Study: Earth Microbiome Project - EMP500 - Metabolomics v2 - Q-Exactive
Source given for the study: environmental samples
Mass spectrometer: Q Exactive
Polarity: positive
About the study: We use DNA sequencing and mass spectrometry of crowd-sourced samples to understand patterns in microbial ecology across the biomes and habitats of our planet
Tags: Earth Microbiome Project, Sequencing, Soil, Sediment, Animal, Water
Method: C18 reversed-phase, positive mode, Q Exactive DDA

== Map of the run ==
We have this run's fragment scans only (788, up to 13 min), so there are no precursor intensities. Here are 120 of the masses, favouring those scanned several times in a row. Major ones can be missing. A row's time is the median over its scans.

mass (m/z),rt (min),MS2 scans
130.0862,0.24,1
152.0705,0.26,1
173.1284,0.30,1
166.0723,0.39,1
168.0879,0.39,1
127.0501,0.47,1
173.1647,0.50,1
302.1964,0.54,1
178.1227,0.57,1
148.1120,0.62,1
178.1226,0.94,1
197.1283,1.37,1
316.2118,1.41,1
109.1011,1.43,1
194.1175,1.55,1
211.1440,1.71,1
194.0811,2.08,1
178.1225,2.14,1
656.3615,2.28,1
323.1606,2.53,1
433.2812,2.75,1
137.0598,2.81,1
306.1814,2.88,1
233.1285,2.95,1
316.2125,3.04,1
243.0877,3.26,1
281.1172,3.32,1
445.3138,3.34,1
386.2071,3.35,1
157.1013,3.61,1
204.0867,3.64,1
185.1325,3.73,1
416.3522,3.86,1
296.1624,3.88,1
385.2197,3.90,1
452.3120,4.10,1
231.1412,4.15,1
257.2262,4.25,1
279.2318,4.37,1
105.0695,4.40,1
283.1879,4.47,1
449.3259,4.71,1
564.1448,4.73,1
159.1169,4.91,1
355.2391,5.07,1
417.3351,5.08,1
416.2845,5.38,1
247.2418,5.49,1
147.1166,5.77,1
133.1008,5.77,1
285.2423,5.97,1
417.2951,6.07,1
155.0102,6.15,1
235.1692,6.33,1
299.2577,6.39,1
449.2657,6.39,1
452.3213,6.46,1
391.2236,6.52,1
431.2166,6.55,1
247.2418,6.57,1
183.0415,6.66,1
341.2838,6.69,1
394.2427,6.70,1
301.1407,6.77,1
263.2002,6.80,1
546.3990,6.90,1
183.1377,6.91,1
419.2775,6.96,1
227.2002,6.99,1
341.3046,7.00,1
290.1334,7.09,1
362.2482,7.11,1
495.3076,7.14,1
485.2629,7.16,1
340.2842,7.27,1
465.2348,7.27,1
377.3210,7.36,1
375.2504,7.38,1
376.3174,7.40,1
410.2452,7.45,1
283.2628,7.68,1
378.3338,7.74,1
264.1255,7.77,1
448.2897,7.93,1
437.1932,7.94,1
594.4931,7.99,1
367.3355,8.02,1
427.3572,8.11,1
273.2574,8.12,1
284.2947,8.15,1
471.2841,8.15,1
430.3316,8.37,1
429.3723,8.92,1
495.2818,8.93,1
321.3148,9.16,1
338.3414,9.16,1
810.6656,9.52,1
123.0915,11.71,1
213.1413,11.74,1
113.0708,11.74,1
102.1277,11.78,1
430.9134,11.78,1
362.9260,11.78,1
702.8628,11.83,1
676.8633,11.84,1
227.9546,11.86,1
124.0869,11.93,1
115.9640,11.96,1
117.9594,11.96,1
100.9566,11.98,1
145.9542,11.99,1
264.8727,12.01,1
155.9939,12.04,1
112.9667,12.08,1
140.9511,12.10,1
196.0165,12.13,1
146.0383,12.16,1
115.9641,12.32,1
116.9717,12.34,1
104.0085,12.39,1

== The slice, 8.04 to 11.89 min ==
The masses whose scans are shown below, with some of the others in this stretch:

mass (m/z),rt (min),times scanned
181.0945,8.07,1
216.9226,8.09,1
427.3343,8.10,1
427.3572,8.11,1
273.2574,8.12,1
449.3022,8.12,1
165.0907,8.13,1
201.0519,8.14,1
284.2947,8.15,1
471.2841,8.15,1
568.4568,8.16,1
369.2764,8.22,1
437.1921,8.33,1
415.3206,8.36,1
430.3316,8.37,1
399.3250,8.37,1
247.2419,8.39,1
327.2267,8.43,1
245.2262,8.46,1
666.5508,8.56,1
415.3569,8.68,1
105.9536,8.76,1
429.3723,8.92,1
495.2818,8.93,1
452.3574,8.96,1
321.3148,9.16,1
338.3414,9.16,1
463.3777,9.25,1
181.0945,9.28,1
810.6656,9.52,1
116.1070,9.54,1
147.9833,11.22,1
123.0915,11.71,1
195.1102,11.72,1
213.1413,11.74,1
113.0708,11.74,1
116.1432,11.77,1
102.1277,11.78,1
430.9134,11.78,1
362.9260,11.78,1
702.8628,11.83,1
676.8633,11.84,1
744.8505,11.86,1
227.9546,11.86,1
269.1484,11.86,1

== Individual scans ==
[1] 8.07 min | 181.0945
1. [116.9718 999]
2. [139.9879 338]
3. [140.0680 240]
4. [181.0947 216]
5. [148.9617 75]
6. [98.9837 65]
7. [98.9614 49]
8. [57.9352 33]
Ion formula probably C7H14N2NaO2+. Much of the strong signal is not assigned to this ion.

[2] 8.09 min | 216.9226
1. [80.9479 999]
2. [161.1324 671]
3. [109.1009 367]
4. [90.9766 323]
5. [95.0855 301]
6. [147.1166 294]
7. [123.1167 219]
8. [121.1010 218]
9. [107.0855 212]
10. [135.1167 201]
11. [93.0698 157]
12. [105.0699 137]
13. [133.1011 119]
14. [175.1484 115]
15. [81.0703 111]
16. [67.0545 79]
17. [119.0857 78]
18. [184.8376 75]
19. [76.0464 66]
Probably not a sample metabolite as such: salt cluster ion, C2O2ClF3Na3+. This scan alone may not settle the call. (p = 0.95)

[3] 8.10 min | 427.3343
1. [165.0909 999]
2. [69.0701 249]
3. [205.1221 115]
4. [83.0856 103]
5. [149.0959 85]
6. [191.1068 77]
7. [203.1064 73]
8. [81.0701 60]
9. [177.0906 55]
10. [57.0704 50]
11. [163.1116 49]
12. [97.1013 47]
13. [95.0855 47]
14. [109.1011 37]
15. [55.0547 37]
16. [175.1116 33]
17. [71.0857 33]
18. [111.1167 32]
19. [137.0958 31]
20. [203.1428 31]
Ion formula probably C30H44Na+. Another ion of the same compound would help confirm this. Much of the strong signal is not assigned to this ion.

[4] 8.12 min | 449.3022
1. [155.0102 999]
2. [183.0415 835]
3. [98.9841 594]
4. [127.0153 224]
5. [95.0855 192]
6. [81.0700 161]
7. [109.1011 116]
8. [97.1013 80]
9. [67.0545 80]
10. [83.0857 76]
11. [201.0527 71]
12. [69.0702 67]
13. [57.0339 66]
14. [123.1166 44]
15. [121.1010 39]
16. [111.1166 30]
A weak lead: LPA O-20:2, C23H45O6P, [M+H]+. (p = 0.66).
Annotated peaks: m/z 57.0339 C3H5O+; m/z 67.0545 C5H7+; m/z 69.0702 C5H9+; m/z 81.0700 C6H9+; m/z 83.0857 C6H11+; m/z 95.0855 C7H11+; m/z 97.1013 C7H13+; m/z 98.9841 H4O4P+; m/z 109.1011 C8H13+; m/z 123.1166 C9H15+; m/z 127.0153 C2H8O4P+; m/z 155.0102 C3H8O5P+; m/z 183.0415 C5H12O5P+; m/z 201.0527 C5H14O6P+

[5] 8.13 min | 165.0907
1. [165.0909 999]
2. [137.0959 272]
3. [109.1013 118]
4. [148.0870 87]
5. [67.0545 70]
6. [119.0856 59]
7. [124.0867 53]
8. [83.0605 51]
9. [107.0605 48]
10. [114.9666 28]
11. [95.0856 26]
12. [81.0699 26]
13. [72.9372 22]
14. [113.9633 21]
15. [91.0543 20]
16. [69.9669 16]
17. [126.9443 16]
[M+H]+ of C10H12O2; best candidate, uncertain: Duroquinone, CC1=C(C)C(=O)C(C)=C(C)C1=O. (p = 0.61).
Structure candidates for C10H12O2 [M+H]+, most likely first: Duroquinone, CC1=C(C)C(=O)C(C)=C(C)C1=O 61%; not listed 39%
Annotated peaks: m/z 67.0545 C5H7+ (C5H6O2 lost); m/z 81.0699 C6H9+ (C4H4O2 lost); m/z 91.0543 C7H7+ (C3H6O2 lost); m/z 95.0856 C7H11+ (C3H2O2 lost); m/z 109.1013 C8H13+ (C2O2 lost); m/z 119.0856 C9H11+ (CH2O2 lost); m/z 137.0959 C9H13O+ (CO lost); m/z 165.0909 precursor

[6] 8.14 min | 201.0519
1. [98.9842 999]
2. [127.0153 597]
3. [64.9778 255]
C5H14O6P+; most likely C5H13O6P as [M+H]+. No structure assigned. (p = 0.82).
Structure candidates for C5H13O6P [M+H]+, most likely first: 2,3-dihydroxypropyl ethyl hydrogen phosphate, CCOP(=O)(O)OCC(O)CO 44%; 1,3-dihydroxypropan-2-yl ethyl hydrogen phosphate, CCOP(=O)(O)OC(CO)CO 8%; 1,5-dihydroxypentan-3-yl dihydrogen phosphate, O=P(O)(O)OC(CCO)CCO 5%; not listed 43%
Annotated peaks: m/z 98.9842 H4O4P+ (C5H10O2 lost); m/z 127.0153 C2H8O4P+ (C3H6O2 lost)

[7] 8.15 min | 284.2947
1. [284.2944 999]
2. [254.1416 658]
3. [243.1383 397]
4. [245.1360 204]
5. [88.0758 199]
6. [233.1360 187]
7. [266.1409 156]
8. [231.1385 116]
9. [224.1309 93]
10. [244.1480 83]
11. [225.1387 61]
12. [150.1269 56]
Composition C18H38NO+; not identified further. This scan alone may not settle the call. Much of the strong signal is not assigned to this ion.

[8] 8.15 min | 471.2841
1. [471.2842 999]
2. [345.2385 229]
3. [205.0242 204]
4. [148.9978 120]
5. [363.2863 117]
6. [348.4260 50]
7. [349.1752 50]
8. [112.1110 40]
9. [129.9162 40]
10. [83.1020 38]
Appears at about the same time as scan 4, and together they fit one molecule, C23H45O6P, as [M+H]+ there and [M+Na]+ here. So this ion is probably C23H45NaO6P+.
Annotated peaks: m/z 148.9978 C2H7NaO4P+; m/z 205.0242 C5H11NaO5P+; m/z 349.1752 C14H31NaO6P+ (C9H14 lost); m/z 363.2863 C21H40NaO3+ (C2H5O3P lost); m/z 471.2842 precursor

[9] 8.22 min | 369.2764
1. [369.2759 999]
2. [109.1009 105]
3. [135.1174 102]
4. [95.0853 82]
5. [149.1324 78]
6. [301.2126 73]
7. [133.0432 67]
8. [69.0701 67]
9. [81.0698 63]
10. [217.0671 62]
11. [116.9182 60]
Composition C23H38NaO2+; not identified further. Another ion of the same compound would help confirm this. (p = 0.97).
Annotated peaks: m/z 69.0701 C5H9+; m/z 81.0698 C6H9+; m/z 95.0853 C7H11+; m/z 109.1009 C8H13+; m/z 135.1174 C10H15+; m/z 149.1324 C11H17+; m/z 369.2759 precursor

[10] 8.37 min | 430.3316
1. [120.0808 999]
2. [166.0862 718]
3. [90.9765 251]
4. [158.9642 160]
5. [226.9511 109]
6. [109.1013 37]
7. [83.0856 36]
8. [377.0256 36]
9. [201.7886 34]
A weak lead: FA 18:1 amide of phenylalanine, C27H43NO3, [M+H]+. (p = 0.53).
Annotated peaks: m/z 120.0808 C8H10N+; m/z 166.0862 C9H12NO2+

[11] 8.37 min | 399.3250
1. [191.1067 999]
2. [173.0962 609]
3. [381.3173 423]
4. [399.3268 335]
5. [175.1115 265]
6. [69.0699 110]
C27H43O2+; most likely C27H42O2 as [M+H]+. No structure assigned. (p = 0.90). Likely class: Steroids and steroid derivatives.
Structure candidates for C27H42O2 [M+H]+, most likely first: CC(C)CCCC(C)C1CCC2C3=C(CCC21C)C1(C)CCC(O)CC1=CC3=O 44%; CC1=C(C=CC2=CCCC3(C)C2CCC3C(C)CCCC(C)C)CC(O)CC1=O 6%; not listed 50%
Annotated peaks: m/z 69.0699 C5H9+; m/z 173.0962 C12H13O+; m/z 175.1115 C12H15O+; m/z 191.1067 C12H15O2+; m/z 399.3268 precursor

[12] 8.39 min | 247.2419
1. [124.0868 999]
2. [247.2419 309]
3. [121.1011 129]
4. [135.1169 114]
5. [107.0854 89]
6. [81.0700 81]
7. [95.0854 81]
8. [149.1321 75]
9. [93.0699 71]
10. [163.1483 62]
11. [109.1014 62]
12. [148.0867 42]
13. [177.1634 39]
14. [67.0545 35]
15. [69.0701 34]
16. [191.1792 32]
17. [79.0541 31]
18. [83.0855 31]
Composition C18H31+; not identified further. Much of the strong signal is not assigned to this ion.

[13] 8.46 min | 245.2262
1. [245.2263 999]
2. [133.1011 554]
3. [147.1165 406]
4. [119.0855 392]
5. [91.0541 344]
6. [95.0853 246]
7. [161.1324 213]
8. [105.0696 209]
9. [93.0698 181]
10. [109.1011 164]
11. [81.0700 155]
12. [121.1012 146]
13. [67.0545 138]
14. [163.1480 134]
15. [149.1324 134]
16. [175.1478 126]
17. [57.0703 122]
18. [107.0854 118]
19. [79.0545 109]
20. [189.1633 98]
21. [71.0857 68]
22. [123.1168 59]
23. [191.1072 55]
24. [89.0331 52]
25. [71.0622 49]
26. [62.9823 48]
Composition C18H29+; not identified further. (p = 1.00).
Annotated peaks: m/z 57.0703 C4H9+ (C14H20 lost); m/z 67.0545 C5H7+ (C13H22 lost); m/z 71.0857 C5H11+ (C13H18 lost); m/z 79.0545 C6H7+ (C12H22 lost); m/z 81.0700 C6H9+ (C12H20 lost); m/z 91.0541 C7H7+ (C11H22 lost); m/z 93.0698 C7H9+ (C11H20 lost); m/z 95.0853 C7H11+ (C11H18 lost); m/z 105.0696 C8H9+ (C10H20 lost); m/z 107.0854 C8H11+ (C10H18 lost); m/z 109.1011 C8H13+ (C10H16 lost); m/z 119.0855 C9H11+ (C9H18 lost); m/z 121.1012 C9H13+ (C9H16 lost); m/z 123.1168 C9H15+ (C9H14 lost); m/z 133.1011 C10H13+ (C8H16 lost); m/z 147.1165 C11H15+ (C7H14 lost); m/z 149.1324 C11H17+ (C7H12 lost); m/z 161.1324 C12H17+ (C6H12 lost); m/z 163.1480 C12H19+ (C6H10 lost); m/z 175.1478 C13H19+ (C5H10 lost); m/z 189.1633 C14H21+ (C4H8 lost); m/z 245.2263 precursor

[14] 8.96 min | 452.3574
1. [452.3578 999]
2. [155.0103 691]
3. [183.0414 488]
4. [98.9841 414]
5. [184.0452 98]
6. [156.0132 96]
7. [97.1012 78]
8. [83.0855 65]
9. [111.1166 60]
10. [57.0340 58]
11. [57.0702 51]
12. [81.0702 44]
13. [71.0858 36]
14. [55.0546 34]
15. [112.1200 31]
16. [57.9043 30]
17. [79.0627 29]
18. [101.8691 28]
By mass alone: 111.1166 C8H15+, 97.1012 C7H13+, 83.0855 C6H11+, 81.0702 C6H9+, 71.0858 C5H11+, 57.0702 C4H9+. Formula: undetermined. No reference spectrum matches.

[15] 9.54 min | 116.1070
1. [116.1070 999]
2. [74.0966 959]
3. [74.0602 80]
Composition C6H14NO+; not identified further. (p = 1.00).
Annotated peaks: m/z 74.0602 C3H8NO+ (C3H6 lost); m/z 74.0966 C4H12N+ (C2H2O lost); m/z 116.1070 precursor

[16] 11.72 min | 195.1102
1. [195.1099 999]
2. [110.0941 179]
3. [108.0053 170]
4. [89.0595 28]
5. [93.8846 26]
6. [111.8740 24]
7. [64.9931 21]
C8H16N2NaO2+; most likely C8H16N2O2 as [M+Na]+. No structure assigned. (p = 0.96).
Annotated peaks: m/z 108.0053 C3H3NNaO2+ (C5H13N lost); m/z 110.0941 C5H13NNa+ (C3H3NO2 lost); m/z 195.1099 precursor

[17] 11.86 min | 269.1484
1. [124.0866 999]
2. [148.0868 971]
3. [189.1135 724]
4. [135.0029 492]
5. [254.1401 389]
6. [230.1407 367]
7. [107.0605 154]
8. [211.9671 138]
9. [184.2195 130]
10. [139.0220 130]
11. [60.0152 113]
By mass alone: 148.0868 C8H10N3+, 124.0866 C6H10N3+, 107.0605 C6H7N2+. Candidate ion formulas, none certain: C12H18N6Na+ 0.08. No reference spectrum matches.

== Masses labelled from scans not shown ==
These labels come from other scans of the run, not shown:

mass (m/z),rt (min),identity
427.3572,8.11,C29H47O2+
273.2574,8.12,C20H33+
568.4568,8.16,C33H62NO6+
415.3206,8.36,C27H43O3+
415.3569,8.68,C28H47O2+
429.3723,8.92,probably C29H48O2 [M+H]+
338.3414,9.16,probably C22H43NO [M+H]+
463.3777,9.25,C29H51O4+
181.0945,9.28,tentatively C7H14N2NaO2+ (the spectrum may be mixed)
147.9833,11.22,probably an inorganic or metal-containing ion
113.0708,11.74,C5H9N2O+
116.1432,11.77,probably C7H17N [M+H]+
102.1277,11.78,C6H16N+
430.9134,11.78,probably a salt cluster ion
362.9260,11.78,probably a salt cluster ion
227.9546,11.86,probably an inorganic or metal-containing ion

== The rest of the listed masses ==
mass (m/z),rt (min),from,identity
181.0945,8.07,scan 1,tentatively C7H14N2NaO2+ (the spectrum may be mixed)
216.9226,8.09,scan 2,probably a salt cluster ion
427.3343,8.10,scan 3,tentatively C30H44Na+ (the spectrum may be mixed)
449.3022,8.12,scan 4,"tentatively LPA O-20:2, C23H45O6P [M+H]+"
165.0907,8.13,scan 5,"tentatively Duroquinone, C10H12O2 [M+H]+"
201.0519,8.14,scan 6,probably C5H13O6P [M+H]+
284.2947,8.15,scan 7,probably C18H38NO+ (the spectrum may be mixed)
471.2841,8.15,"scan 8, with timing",probably [M+Na]+ of the molecule that gives 449.3022 (tentatively LPA O-20:2)
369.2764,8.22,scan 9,probably C23H38NaO2+
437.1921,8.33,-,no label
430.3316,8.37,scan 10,"tentatively FA 18:1 amide of phenylalanine, C27H43NO3 [M+H]+"
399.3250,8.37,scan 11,probably C27H42O2 [M+H]+
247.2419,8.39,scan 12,probably C18H31+ (the spectrum may be mixed)
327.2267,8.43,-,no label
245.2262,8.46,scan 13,C18H29+
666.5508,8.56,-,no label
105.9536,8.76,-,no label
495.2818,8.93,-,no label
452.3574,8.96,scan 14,no label
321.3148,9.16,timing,probably [M+H-NH3]+ of the molecule that gives 338.3414 (C22H43NO)
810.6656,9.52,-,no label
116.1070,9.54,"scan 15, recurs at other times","C6H14NO+ (perhaps background, or a peak's tail)"
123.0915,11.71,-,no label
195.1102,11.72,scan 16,probably C8H16N2O2 [M+Na]+
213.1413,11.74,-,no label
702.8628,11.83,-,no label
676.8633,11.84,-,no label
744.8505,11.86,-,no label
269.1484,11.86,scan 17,no label

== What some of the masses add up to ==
- At 8.12 min, 2 masses probably come from one molecule, tentatively LPA O-20:2 (C23H45O6P): 449.3022 [M+H]+ and 471.2841 [M+Na]+.
- At 9.16 min, 2 masses probably come from one molecule, C22H43NO: 338.3414 [M+H]+ and 321.3148 [M+H-NH3]+.